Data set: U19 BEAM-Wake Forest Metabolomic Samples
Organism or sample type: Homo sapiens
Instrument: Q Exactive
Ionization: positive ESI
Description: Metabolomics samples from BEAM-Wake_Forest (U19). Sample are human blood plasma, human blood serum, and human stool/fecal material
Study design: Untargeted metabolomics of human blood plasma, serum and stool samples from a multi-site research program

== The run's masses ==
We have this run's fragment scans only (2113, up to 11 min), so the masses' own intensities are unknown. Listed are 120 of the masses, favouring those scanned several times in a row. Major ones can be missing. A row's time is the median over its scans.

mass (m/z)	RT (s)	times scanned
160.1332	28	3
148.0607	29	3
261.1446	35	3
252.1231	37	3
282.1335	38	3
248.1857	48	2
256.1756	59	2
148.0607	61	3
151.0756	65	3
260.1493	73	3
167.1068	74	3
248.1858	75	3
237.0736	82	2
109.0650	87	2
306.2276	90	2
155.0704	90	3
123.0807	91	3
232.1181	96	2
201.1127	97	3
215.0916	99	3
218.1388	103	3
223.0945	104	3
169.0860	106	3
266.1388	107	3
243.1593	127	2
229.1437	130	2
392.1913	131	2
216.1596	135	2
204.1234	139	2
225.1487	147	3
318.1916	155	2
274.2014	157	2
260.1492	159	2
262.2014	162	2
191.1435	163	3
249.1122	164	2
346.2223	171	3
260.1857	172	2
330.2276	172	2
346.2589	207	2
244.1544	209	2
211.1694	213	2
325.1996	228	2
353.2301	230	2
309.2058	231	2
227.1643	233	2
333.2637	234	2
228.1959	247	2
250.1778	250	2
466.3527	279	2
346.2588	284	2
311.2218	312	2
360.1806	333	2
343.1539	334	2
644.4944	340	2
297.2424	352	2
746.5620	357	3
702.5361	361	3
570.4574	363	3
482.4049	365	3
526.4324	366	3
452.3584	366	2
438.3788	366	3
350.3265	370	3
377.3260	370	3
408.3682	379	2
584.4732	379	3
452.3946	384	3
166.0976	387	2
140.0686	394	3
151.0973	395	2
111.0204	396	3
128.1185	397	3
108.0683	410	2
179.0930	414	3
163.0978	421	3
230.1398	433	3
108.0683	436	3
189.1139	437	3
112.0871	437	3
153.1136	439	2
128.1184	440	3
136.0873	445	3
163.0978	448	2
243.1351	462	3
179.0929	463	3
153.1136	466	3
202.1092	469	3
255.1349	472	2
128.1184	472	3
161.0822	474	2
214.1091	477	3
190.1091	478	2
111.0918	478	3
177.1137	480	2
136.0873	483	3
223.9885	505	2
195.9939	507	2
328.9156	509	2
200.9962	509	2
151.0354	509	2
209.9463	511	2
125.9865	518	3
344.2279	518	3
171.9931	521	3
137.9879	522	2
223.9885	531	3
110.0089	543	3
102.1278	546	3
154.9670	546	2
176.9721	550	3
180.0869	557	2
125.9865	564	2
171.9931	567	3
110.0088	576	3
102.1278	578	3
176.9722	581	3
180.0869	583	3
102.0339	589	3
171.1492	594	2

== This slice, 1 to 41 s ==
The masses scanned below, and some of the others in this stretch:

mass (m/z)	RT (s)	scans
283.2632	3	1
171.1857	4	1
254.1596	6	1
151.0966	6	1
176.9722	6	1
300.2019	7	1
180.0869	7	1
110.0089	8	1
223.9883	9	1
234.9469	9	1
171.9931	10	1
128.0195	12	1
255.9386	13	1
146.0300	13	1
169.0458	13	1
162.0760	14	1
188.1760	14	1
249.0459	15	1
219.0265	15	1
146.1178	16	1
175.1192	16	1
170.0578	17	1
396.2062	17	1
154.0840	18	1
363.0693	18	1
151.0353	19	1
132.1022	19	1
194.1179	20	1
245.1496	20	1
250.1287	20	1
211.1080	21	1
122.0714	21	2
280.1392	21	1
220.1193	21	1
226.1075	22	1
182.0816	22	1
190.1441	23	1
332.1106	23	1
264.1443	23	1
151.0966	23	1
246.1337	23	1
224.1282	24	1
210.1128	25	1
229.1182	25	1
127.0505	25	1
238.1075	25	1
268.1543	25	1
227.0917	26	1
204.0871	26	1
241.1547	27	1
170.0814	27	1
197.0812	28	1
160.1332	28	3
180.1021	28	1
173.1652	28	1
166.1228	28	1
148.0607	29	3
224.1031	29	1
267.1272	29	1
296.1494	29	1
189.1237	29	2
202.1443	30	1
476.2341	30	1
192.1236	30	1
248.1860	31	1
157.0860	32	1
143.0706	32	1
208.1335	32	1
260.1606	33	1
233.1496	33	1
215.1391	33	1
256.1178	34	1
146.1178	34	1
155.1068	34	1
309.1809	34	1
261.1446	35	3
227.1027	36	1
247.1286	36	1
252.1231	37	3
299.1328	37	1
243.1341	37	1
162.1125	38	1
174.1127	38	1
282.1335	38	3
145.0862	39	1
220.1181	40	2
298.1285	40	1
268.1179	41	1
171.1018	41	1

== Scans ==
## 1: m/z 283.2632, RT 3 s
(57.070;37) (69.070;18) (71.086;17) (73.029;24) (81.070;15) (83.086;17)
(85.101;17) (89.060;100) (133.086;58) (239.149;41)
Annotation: Ion formula C18H35O2+; adduct and structure open.
Peak assignments: 57.070 C4H9+; 69.070 C5H9+; 71.086 C5H11+; 73.029 C3H5O2+; 81.070 C6H9+; 83.086 C6H11+; 85.101 C6H13+

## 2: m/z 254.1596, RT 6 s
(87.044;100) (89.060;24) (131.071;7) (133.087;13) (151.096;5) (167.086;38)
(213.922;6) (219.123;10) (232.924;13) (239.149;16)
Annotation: Ion C10H24NO6+, likely [M+NH4]+ of C10H20O6; structure open.
Peak assignments: 87.044 C4H7O2+; 89.060 C4H9O2+; 131.071 C6H11O3+; 133.087 C6H13O3+; 151.096 C6H15O4+; 219.123 C10H19O5+ (loss of H2O + NH3)

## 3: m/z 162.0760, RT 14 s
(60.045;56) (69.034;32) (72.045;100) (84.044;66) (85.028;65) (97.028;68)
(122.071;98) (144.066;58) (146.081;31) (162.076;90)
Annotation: Ion formula C6H12NO4+; adduct and structure open.
Peak assignments: 60.045 C2H6NO+; 69.034 C4H5O+ (loss of C2H7NO3); 72.045 C3H6NO+ (loss of C3H6O3); 84.044 C4H6NO+ (loss of C2H6O3); 85.028 C4H5O2+ (loss of C2H7NO2); 97.028 C5H5O2+; 144.066 C6H10NO3+ (loss of H2O); 162.076 precursor

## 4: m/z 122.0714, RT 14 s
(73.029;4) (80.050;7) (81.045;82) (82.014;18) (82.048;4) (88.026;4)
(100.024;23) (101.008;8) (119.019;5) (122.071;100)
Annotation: Tentative composition C6H8N3+. This spectrum alone may not be enough to confirm it.
Peak assignments: 80.050 C5H6N+ (loss of CH2N2); 81.045 C4H5N2+ (loss of C2H3N); 122.071 precursor

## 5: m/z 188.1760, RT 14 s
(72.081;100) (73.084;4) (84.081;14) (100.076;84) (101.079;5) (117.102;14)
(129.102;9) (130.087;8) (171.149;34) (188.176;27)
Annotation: Putatively N1-Acetylspermidine (C9H21N3O, [M+H]+): CC(=O)NCCCNCCCCN. Compound class: Carboximidic acids and derivatives.
Peak assignments: 72.081 C4H10N+ (piece *CCCCN); 84.081 C5H10N+; 100.076 C5H10NO+ (piece *CCCNC(C)=O); 117.102 C5H13N2O+ (piece *NCCCNC(C)=O); 129.102 C6H13N2O+ (piece *CNCCCNC(C)=O); 171.149 C9H19N2O+ (loss of NH3); 188.176 precursor

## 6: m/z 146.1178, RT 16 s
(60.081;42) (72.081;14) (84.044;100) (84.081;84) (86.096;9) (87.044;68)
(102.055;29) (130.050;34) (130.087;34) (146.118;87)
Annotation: Ion formula C7H16NO2+; adduct and structure open.
Peak assignments: 60.081 C3H10N+ (loss of C4H6O2); 72.081 C4H10N+ (loss of C3H6O2); 84.044 C4H6NO+; 84.081 C5H10N+ (loss of C2H6O2); 86.096 C5H12N+ (loss of C2H4O2); 87.044 C4H7O2+ (loss of C3H9N); 102.055 C4H8NO2+ (loss of C3H8); 130.087 C6H12NO2+ (loss of CH4); 146.118 precursor

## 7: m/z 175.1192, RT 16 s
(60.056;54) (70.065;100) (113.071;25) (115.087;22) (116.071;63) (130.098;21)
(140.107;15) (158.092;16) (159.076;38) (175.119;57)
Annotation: [M+H]+ of C6H14N4O2. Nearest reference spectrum Arginine, N=C(N)NCCCC(N)C(=O)O; the fit is partial, so an isomer is as likely. Belongs to Organic acids and derivatives / Carboxylic acids and derivatives.
Peak assignments: 70.065 C4H8N+; 113.071 C5H9N2O+ (loss of CH6N2O); 115.087 C5H11N2O+ (loss of CH4N2O); 116.071 C5H10NO2+ (loss of CH5N3); 130.098 C5H12N3O+ (loss of CH3NO); 158.092 C6H12N3O2+ (loss of NH3); 175.119 precursor

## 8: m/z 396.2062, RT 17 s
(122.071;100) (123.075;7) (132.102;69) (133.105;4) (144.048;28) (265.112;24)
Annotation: Low-mass fragments fit 132.102 C6H14NO2+, 122.071 C6H8N3+. Ranked ion formulas (unconfirmed): C18H30N5O3S+ 0.19.

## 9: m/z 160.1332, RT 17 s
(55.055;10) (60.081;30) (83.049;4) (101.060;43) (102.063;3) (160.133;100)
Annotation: Ion formula C8H18NO2+; adduct and structure open.
Peak assignments: 55.055 C4H7+; 60.081 C3H10N+; 83.049 C5H7O+; 101.060 C5H9O2+ (loss of C3H9N); 160.133 precursor

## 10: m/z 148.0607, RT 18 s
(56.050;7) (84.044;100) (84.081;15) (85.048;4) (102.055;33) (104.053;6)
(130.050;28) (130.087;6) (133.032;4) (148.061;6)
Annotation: Level 2: glutamic acid | C5H9NO4 | [M+H]+ | NC(CCC(=O)O)C(=O)O. Compound class: Organic acids and derivatives / Carboxylic acids and derivatives.
Peak assignments: 56.050 C3H6N+ (loss of C2H4O4); 84.044 C4H6NO+ (loss of CH2O2 + H2O); 102.055 C4H8NO2+ (loss of CH2O2); 130.050 C5H8NO3+ (loss of H2O); 148.061 precursor

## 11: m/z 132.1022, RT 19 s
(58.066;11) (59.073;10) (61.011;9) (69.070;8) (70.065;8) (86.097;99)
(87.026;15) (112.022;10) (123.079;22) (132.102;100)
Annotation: Ion C6H14NO2+, likely [M+H]+ of C6H13NO2; structure open. Likely class: Carboxylic acids and derivatives.
Possible structures for C6H13NO2 [M+H]+ (probability): 28% Leucine, CC(C)CC(N)C(=O)O; 13% Isoleucine, CCC(C)C(N)C(=O)O; 3% Norleucine, CCCCC(N)C(=O)O; 56% other
Peak assignments: 58.066 C3H8N+ (loss of C3H6O2); 69.070 C5H9+ (loss of CH5NO2); 70.065 C4H8N+ (loss of C2H6O2); 86.097 C5H12N+ (loss of CH2O2); 132.102 precursor

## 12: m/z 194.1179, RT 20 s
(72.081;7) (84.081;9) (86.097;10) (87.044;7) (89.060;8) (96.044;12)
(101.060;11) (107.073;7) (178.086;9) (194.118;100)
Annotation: Ion formula C11H16NO2+; adduct and structure open.
Peak assignments: 72.081 C4H10N+; 84.081 C5H10N+; 86.097 C5H12N+; 87.044 C4H7O2+; 96.044 C5H6NO+ (loss of C6H10O); 101.060 C5H9O2+ (loss of C6H7N); 107.073 C7H9N+•; 178.086 C10H12NO2+ (loss of CH4); 194.118 precursor

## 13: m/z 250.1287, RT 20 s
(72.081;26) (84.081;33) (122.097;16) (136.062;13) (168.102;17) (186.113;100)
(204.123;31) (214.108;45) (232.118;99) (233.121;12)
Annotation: Ion C10H20NO6+, likely [M+H]+ of C10H19NO6; structure open. Likely class: Carboxylic acids and derivatives.
Possible structures for C10H19NO6 [M+H]+ (probability): 14% CC(C)C(NCC1(O)OCC(O)C1O)C(=O)O (in silico); 13% CC(C)C(NCC(=O)C(O)C(O)CO)C(=O)O; 4% O=C(O)CCCCNCC1(O)OCC(O)C1O; 69% other
Peak assignments: 72.081 C4H10N+; 84.081 C5H10N+; 122.097 C8H12N+; 168.102 C9H14NO2+; 186.113 C9H16NO3+ (loss of CH2O2 + H2O); 204.123 C9H18NO4+ (loss of CH2O2); 214.108 C10H16NO4+ (loss of 2 H2O); 232.118 C10H18NO5+ (loss of H2O)

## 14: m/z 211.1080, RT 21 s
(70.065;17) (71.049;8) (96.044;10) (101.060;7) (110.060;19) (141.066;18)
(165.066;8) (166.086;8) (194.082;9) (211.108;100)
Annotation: Ion formula C10H15N2O3+; adduct and structure open.
Peak assignments: 70.065 C4H8N+; 71.049 C4H7O+; 96.044 C5H6NO+; 101.060 C5H9O2+; 110.060 C6H8NO+; 141.066 C6H9N2O2+ (loss of C4H6O); 165.066 C8H9N2O2+ (loss of C2H6O); 166.086 C9H12NO2+ (loss of CH3NO); 194.082 C10H12NO3+ (loss of NH3); 211.108 precursor

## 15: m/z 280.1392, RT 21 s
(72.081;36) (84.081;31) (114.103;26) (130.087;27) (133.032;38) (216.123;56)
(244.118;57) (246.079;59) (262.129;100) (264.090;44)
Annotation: Ion C11H22NO7+, likely [M+H]+ of C11H21NO7; structure open. Likely class: Carboxylic acids and derivatives.
Possible structures for C11H21NO7 [M+H]+ (probability): 11% N-(1-Deoxy-1-fructosyl)valine, CC(C)C(NCC1(O)OC(CO)C(O)C1O)C(=O)O; 8% CC(C)C(NCC(=O)C(O)C(O)C(O)CO)C(=O)O; 5% N-(1-deoxy-fructopyranos-1-yl)-valine betaine, CC(C)C(NCC1(O)OCC(O)C(O)C1O)C(=O)O; 76% other
Peak assignments: 72.081 C4H10N+; 84.081 C5H10N+; 130.087 C6H12NO2+; 216.123 C10H18NO4+ (loss of CH2O2 + H2O); 244.118 C11H18NO5+ (loss of 2 H2O); 262.129 C11H20NO6+ (loss of H2O)

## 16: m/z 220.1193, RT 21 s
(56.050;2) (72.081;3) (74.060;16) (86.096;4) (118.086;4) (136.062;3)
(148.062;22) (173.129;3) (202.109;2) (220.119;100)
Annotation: Tentative composition C10H14N5O+.
Peak assignments: 56.050 C3H6N+; 72.081 C4H10N+; 74.060 C3H8NO+; 136.062 C5H6N5+ (loss of C5H8O); 148.062 C6H6N5+ (loss of C4H8O); 202.109 C10H12N5+ (loss of H2O); 220.119 precursor

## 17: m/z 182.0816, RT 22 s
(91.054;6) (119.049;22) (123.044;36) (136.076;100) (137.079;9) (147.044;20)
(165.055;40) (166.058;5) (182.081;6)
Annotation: Level 2: Tyrosine | C9H11NO3 | [M+H]+ | NC(Cc1ccc(O)cc1)C(=O)O. Class: Organic acids and derivatives / Carboxylic acids and derivatives.
Peak assignments: 91.054 C7H7+ (loss of C2H5NO3); 119.049 C8H7O+ (loss of CH5NO2); 123.044 C7H7O2+ (loss of C2H5NO); 136.076 C8H10NO+ (loss of CH2O2); 147.044 C9H7O2+ (loss of H2O + NH3); 165.055 C9H9O3+ (loss of NH3); 182.081 precursor

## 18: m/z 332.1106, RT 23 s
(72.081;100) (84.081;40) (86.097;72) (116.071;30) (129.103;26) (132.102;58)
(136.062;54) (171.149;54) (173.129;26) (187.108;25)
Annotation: Low-mass fragments fit 173.129 C8H17N2O2+, 171.149 C9H19N2O+, 136.062 C5H6N5+, 132.102 C6H14NO2+, 129.103 C6H13N2O+, 116.071 C5H10NO2+, 86.097 C5H12N+, 84.081 C5H10N+, 72.081 C4H10N+. Possible markers: 136.062 (protonated adenine), 86.097 (leucine or isoleucine immonium), 84.081 (lysine or pipecolate immonium).

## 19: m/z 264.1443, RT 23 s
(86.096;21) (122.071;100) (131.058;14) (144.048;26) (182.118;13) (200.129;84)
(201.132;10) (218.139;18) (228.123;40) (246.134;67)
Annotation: Ion C11H22NO6+, likely [M+H]+ of C11H21NO6; structure open. Likely class: Carboxylic acids and derivatives.
Possible structures for C11H21NO6 [M+H]+ (probability): 19% CC(C)CC(NCC(=O)C(O)C(O)CO)C(=O)O; 6% CC(C)CC(NCC1(O)OCC(O)C1O)C(=O)O (in silico); 75% other
Peak assignments: 86.096 C5H12N+; 182.118 C10H16NO2+; 200.129 C10H18NO3+ (loss of CH2O2 + H2O); 218.139 C10H20NO4+ (loss of CH2O2); 228.123 C11H18NO4+ (loss of 2 H2O); 246.134 C11H20NO5+ (loss of H2O)

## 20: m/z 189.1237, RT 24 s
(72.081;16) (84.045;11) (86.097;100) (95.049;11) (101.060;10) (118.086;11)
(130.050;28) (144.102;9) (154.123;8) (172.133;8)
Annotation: Ion C8H17N2O3+, likely [M+H]+ of C8H16N2O3; structure open. Likely class: Carboxylic acids and derivatives.
Possible structures for C8H16N2O3 [M+H]+ (probability): 13% Ala-Val, CC(N)C(=O)NC(C(=O)O)C(C)C; 4% 2-(3-aminopropanoylamino)-3-methylbutanoic acid, CC(C)C(NC(=O)CCN)C(=O)O; 83% other
Peak assignments: 72.081 C4H10N+; 84.045 C4H6NO+; 86.097 C5H12N+; 95.049 C6H7O+; 101.060 C5H9O2+ (loss of C3H8N2O); 118.086 C5H12NO2+ (loss of C3H5NO); 130.050 C5H8NO3+ (loss of C3H9N); 144.102 C7H14NO2+ (loss of CH3NO)

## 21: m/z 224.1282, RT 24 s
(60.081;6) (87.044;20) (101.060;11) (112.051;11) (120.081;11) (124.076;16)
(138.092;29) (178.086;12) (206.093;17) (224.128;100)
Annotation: Ion formula C12H18NO3+; adduct and structure open.
Peak assignments: 60.081 C3H10N+; 87.044 C4H7O2+; 101.060 C5H9O2+; 120.081 C8H10N+; 124.076 C7H10NO+; 138.092 C8H12NO+ (loss of C4H6O2); 178.086 C10H12NO2+ (loss of C2H6O); 224.128 precursor

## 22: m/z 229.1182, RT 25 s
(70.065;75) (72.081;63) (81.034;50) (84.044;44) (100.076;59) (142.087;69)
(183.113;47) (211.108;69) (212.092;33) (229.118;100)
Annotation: Ion formula C10H17N2O4+; adduct and structure open.
Peak assignments: 70.065 C4H8N+; 72.081 C4H10N+; 81.034 C5H5O+; 84.044 C4H6NO+; 100.076 C5H10NO+; 142.087 C7H12NO2+ (loss of C3H5NO2); 183.113 C9H15N2O2+ (loss of CH2O2); 211.108 C10H15N2O3+ (loss of H2O); 212.092 C10H14NO4+ (loss of NH3); 229.118 precursor

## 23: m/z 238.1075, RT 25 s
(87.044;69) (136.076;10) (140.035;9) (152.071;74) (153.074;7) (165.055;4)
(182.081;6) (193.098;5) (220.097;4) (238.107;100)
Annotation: Ion C12H16NO4+, likely [M+H]+ of C12H15NO4; structure open.
Peak assignments: 87.044 C4H7O2+; 136.076 C8H10NO+; 140.035 C6H6NO3+ (loss of C6H10O); 152.071 C8H10NO2+ (loss of C4H6O2); 165.055 C9H9O3+ (loss of C3H7NO); 182.081 C9H12NO3+ (loss of C3H4O); 220.097 C12H14NO3+ (loss of H2O); 238.107 precursor

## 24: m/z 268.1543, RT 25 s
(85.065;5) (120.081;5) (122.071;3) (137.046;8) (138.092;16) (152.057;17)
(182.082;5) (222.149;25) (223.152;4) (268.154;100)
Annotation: Tentative composition C14H22NO4+.
Peak assignments: 85.065 C5H9O+; 120.081 C8H10N+; 138.092 C8H12NO+; 182.082 C9H12NO3+ (loss of C5H10O); 222.149 C13H20NO2+ (loss of CH2O2); 268.154 precursor

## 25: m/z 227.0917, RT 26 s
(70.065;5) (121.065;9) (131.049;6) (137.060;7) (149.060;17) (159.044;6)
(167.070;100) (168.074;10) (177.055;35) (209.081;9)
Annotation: Ion C11H15O5+, likely [M+H]+ of C11H14O5; structure open.
Peak assignments: 121.065 C8H9O+; 131.049 C9H7O+; 137.060 C8H9O2+ (loss of C3H6O3); 149.060 C9H9O2+ (loss of C2H6O3); 159.044 C10H7O2+; 167.070 C9H11O3+ (loss of C2H4O2); 177.055 C10H9O3+; 209.081 C11H13O4+ (loss of H2O)

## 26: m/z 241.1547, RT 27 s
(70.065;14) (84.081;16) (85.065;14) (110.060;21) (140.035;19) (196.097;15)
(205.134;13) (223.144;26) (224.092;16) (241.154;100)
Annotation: Ion formula C12H21N2O3+; adduct and structure open.
Peak assignments: 70.065 C4H8N+; 84.081 C5H10N+; 85.065 C5H9O+; 110.060 C6H8NO+; 140.035 C6H6NO3+; 196.097 C10H14NO3+ (loss of C2H7N); 205.134 C12H17N2O+ (loss of 2 H2O); 223.144 C12H19N2O2+ (loss of H2O); 241.154 precursor

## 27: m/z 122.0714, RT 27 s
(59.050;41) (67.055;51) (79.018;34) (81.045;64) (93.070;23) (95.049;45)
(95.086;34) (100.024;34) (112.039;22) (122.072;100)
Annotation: Ion formula C6H8N3+; adduct and structure open. This scan alone may not settle the call.

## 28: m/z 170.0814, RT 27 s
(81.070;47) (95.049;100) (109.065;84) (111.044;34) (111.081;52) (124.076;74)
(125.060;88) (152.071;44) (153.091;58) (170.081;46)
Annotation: Ion formula C8H12NO3+; adduct and structure open.
Peak assignments: 81.070 C6H9+ (loss of C2H3NO3); 95.049 C6H7O+ (loss of C2H5NO2); 109.065 C7H9O+ (loss of CH3NO2); 111.044 C6H7O2+ (loss of C2H5NO); 111.081 C7H11O+ (loss of CHNO2); 124.076 C7H10NO+ (loss of CH2O2); 125.060 C7H9O2+ (loss of CH3NO); 152.071 C8H10NO2+ (loss of H2O); 170.081 precursor

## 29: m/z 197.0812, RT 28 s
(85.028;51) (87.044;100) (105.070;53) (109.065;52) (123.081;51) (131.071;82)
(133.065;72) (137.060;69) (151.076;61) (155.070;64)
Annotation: The ion is best explained as C10H13O4+.
Peak assignments: 85.028 C4H5O2+; 87.044 C4H7O2+; 105.070 C8H9+ (loss of C2H4O4); 109.065 C7H9O+ (loss of C3H4O3); 123.081 C8H11O+ (loss of C2H2O3); 131.071 C6H11O3+ (loss of C4H2O); 133.065 C9H9O+ (loss of CH2O2 + H2O); 137.060 C8H9O2+ (loss of C2H4O2); 151.076 C9H11O2+ (loss of CH2O2); 155.070 C8H11O3+ (loss of C2H2O)

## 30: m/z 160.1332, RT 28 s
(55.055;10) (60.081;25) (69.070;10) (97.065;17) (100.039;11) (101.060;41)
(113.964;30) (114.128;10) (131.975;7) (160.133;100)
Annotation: Ion formula C8H18NO2+; adduct and structure open.
Peak assignments: 55.055 C4H7+; 60.081 C3H10N+; 69.070 C5H9+ (loss of C3H9NO2); 97.065 C6H9O+; 101.060 C5H9O2+ (loss of C3H9N); 114.128 C7H16N+ (loss of CH2O2); 160.133 precursor

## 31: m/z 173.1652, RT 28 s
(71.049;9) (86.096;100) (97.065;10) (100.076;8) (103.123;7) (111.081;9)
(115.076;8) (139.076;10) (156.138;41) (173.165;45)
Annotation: Ion C9H21N2O+, likely [M+H]+ of C9H20N2O; structure open.
Peak assignments: 71.049 C4H7O+; 86.096 C5H12N+ (loss of C4H9NO); 100.076 C5H10NO+ (loss of C4H11N); 103.123 C5H15N2+ (loss of C4H6O); 156.138 C9H18NO+ (loss of NH3); 173.165 precursor

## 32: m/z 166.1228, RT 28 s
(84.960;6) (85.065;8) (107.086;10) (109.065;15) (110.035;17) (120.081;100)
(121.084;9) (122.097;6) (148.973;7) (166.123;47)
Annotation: Ion formula C10H16NO+; adduct and structure open.
Peak assignments: 85.065 C5H9O+ (loss of C5H7N); 107.086 C8H11+ (loss of C2H5NO); 109.065 C7H9O+ (loss of C3H7N); 120.081 C8H10N+ (loss of C2H6O); 122.097 C8H12N+ (loss of C2H4O); 166.123 precursor

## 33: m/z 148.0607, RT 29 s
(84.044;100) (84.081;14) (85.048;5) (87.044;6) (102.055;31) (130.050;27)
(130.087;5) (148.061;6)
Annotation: Putatively glutamic acid (C5H9NO4, [M+H]+): NC(CCC(=O)O)C(=O)O. (Organic acids and derivatives > Carboxylic acids and derivatives).
Peak assignments: 84.044 C4H6NO+ (loss of CH2O2 + H2O); 102.055 C4H8NO2+ (loss of CH2O2); 130.050 C5H8NO3+ (loss of H2O); 148.061 precursor

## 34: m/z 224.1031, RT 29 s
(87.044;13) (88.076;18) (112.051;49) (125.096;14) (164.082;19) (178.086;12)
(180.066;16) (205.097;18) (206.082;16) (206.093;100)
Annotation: Ion C10H14N3O3+, likely [M+H]+ of C10H13N3O3; structure open.
Peak assignments: 87.044 C4H7O2+; 88.076 C4H10NO+; 112.051 C4H6N3O+; 125.096 C8H13O+ (loss of C2HN3O2); 164.082 C8H10N3O+ (loss of C2H4O2); 180.066 C9H10NO3+ (loss of CH4N2); 206.093 C10H12N3O2+ (loss of H2O)

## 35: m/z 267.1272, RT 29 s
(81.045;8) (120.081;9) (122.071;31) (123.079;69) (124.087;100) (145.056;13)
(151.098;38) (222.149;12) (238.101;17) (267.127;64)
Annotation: Tentative composition C12H19N4OS+.
Peak assignments: 81.045 C4H5N2+; 120.081 C8H10N+; 122.071 C6H8N3+; 123.079 C6H9N3+•; 124.087 C6H10N3+; 151.098 C7H11N4+; 238.101 C11H16N3OS+ (loss of CH3N); 267.127 precursor

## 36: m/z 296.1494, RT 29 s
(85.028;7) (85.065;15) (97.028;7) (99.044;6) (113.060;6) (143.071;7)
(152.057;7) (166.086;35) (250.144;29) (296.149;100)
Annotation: Ion C15H22NO5+, likely [M+H]+ of C15H21NO5; structure open. Likely class: Carboxylic acids and derivatives.
Peak assignments: 85.028 C4H5O2+; 85.065 C5H9O+; 97.028 C5H5O2+; 99.044 C5H7O2+; 113.060 C6H9O2+; 143.071 C7H11O3+; 166.086 C9H12NO2+; 250.144 C14H20NO3+ (loss of CH2O2); 296.149 precursor

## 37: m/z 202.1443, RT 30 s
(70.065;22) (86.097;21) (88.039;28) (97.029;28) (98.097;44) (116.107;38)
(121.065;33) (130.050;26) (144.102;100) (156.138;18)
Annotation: Ion C10H20NO3+, likely [M+H]+ of C10H19NO3; structure open. Likely class: Carboxylic acids and derivatives.
Possible structures for C10H19NO3 [M+H]+ (probability): 5% CCC(C)C(NCCC(C)=O)C(=O)O (in silico); 5% CC(=O)CC(C)NC(C(=O)O)C(C)C; 4% CC(=O)CCNC(CC(C)C)C(=O)O (in silico); 86% other
Peak assignments: 70.065 C4H8N+; 86.097 C5H12N+; 88.039 C3H6NO2+; 97.029 C5H5O2+; 98.097 C6H12N+; 116.107 C6H14NO+ (loss of C4H6O2); 121.065 C8H9O+; 130.050 C5H8NO3+ (loss of C5H12); 144.102 C7H14NO2+ (loss of C3H6O); 156.138 C9H18NO+ (loss of CH2O2)

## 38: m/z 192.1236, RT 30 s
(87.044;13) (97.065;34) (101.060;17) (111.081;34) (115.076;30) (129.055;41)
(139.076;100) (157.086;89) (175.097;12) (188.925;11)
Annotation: Ion C8H18NO4+, likely [M+NH4]+ of C8H14O4; structure open.
Possible structures for C8H14O4 [M+NH4]+ (probability): 35% Suberic acid, O=C(O)CCCCCCC(=O)O; 65% other
Peak assignments: 87.044 C4H7O2+; 97.065 C6H9O+; 101.060 C5H9O2+ (loss of C3H9NO2); 111.081 C7H11O+; 115.076 C6H11O2+ (loss of C2H7NO2); 129.055 C6H9O3+; 139.076 C8H11O2+ (loss of 2 H2O + NH3); 157.086 C8H13O3+ (loss of H2O + NH3); 175.097 C8H15O4+ (loss of NH3)

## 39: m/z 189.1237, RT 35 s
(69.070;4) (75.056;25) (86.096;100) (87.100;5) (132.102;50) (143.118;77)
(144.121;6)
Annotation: Ion C8H17N2O3+, likely [M+H]+ of C8H16N2O3; structure open. Likely class: Carboxylic acids and derivatives.
Possible structures for C8H16N2O3 [M+H]+ (probability): 15% Gly-Ile, CCC(C)C(NC(=O)CN)C(=O)O; 12% Gly-Leu, CC(C)CC(NC(=O)CN)C(=O)O; 73% other
Peak assignments: 69.070 C5H9+; 75.056 C2H7N2O+; 86.096 C5H12N+; 132.102 C6H14NO2+ (loss of C2H3NO); 143.118 C7H15N2O+ (loss of CH2O2)

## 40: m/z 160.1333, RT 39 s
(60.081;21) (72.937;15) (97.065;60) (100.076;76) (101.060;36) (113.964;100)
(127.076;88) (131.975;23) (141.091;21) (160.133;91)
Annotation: Ion formula C8H18NO2+; adduct and structure open.

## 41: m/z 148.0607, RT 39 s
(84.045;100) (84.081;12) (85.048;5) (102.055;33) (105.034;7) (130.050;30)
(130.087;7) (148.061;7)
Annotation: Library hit: glutamic acid; C5H9NO4; [M+H]+; NC(CCC(=O)O)C(=O)O. Class: Carboxylic acids and derivatives.
Peak assignments: 84.045 C4H6NO+ (loss of CH2O2 + H2O); 102.055 C4H8NO2+ (loss of CH2O2); 130.050 C5H8NO3+ (loss of H2O); 148.061 precursor

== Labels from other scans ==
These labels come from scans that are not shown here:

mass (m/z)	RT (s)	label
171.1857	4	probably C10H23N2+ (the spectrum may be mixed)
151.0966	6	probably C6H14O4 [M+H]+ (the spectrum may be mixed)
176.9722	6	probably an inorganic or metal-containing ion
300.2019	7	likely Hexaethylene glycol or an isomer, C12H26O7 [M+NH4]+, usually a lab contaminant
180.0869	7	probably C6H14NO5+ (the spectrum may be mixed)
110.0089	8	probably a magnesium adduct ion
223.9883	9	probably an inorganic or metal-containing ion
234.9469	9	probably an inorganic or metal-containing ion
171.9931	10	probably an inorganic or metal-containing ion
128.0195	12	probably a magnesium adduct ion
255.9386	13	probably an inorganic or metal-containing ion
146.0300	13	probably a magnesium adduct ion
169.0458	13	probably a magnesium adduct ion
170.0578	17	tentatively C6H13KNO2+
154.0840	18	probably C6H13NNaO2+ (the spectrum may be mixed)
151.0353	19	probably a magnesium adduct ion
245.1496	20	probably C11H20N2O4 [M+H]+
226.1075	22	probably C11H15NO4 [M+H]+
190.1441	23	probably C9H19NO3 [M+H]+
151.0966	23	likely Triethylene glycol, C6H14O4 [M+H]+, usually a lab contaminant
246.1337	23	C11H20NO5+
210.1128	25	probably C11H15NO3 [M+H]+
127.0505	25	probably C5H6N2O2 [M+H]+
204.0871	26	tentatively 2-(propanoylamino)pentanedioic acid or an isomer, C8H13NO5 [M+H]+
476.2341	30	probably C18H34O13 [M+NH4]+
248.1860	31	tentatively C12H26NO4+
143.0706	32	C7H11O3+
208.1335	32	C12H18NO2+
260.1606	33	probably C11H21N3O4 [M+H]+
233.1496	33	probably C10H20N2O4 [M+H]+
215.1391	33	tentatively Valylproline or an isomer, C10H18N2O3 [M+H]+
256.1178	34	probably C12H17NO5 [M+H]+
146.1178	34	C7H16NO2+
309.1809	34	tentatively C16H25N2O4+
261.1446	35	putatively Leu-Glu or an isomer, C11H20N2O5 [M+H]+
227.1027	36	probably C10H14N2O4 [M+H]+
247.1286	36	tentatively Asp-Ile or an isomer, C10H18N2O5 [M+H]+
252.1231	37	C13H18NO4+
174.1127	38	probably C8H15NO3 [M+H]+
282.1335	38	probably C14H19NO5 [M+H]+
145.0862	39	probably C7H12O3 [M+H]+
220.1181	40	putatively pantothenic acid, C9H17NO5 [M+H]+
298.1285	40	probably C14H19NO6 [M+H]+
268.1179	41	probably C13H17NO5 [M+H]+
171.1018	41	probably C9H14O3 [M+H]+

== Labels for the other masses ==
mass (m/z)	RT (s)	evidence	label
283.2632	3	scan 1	C18H35O2+
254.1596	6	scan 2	probably C10H20O6 [M+NH4]+
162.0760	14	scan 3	C6H12NO4+
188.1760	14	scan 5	putatively N1-Acetylspermidine, C9H21N3O [M+H]+
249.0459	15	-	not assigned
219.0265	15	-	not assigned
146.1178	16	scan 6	C7H16NO2+
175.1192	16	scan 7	tentatively Arginine or an isomer, C6H14N4O2 [M+H]+
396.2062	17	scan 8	not assigned
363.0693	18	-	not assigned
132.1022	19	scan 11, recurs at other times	probably C6H13NO2 [M+H]+ (perhaps background, or a peak's tail)
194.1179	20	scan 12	C11H16NO2+
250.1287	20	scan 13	probably C10H19NO6 [M+H]+
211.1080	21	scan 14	C10H15N2O3+
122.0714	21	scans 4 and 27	tentatively C6H8N3+
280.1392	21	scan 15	probably C11H21NO7 [M+H]+
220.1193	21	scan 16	tentatively C10H14N5O+
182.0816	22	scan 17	putatively Tyrosine, C9H11NO3 [M+H]+
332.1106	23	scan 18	not assigned
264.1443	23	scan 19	probably C11H21NO6 [M+H]+
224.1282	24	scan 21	C12H18NO3+
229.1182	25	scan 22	C10H17N2O4+
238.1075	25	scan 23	probably C12H15NO4 [M+H]+
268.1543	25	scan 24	tentatively C14H22NO4+
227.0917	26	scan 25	probably C11H14O5 [M+H]+
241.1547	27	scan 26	C12H21N2O3+
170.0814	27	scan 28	C8H12NO3+
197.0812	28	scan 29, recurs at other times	C10H13O4+ (perhaps background, or a peak's tail)
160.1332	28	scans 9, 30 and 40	C8H18NO2+
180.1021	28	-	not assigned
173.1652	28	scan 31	probably C9H20N2O [M+H]+
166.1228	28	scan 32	C10H16NO+
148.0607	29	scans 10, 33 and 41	putatively glutamic acid, C5H9NO4 [M+H]+
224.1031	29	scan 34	probably C10H13N3O3 [M+H]+
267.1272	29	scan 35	tentatively C12H19N4OS+
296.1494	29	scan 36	probably C15H21NO5 [M+H]+
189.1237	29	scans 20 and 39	probably C8H16N2O3 [M+H]+
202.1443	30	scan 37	probably C10H19NO3 [M+H]+
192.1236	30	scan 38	probably C8H14O4 [M+NH4]+
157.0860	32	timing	probably [M+H-H2O]+ of the molecule that gives 192.1236 (C8H14O4)
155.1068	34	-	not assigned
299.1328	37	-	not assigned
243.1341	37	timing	probably [M+H-NH3]+ of the molecule that gives 260.1606 (C11H21N3O4)
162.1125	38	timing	probably [M+NH4]+ of the molecule that gives 145.0862 (C7H12O3)

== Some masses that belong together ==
- At 30 s, 2 masses probably come from one molecule, C8H14O4: 192.1236 [M+NH4]+ and 157.0860 [M+H-H2O]+.
- At 33 s, 2 masses probably come from one molecule, C11H21N3O4: 260.1606 [M+H]+ and 243.1341 [M+H-NH3]+.
- At 39 s, 2 masses probably come from one molecule, C7H12O3: 145.0862 [M+H]+ and 162.1125 [M+NH4]+.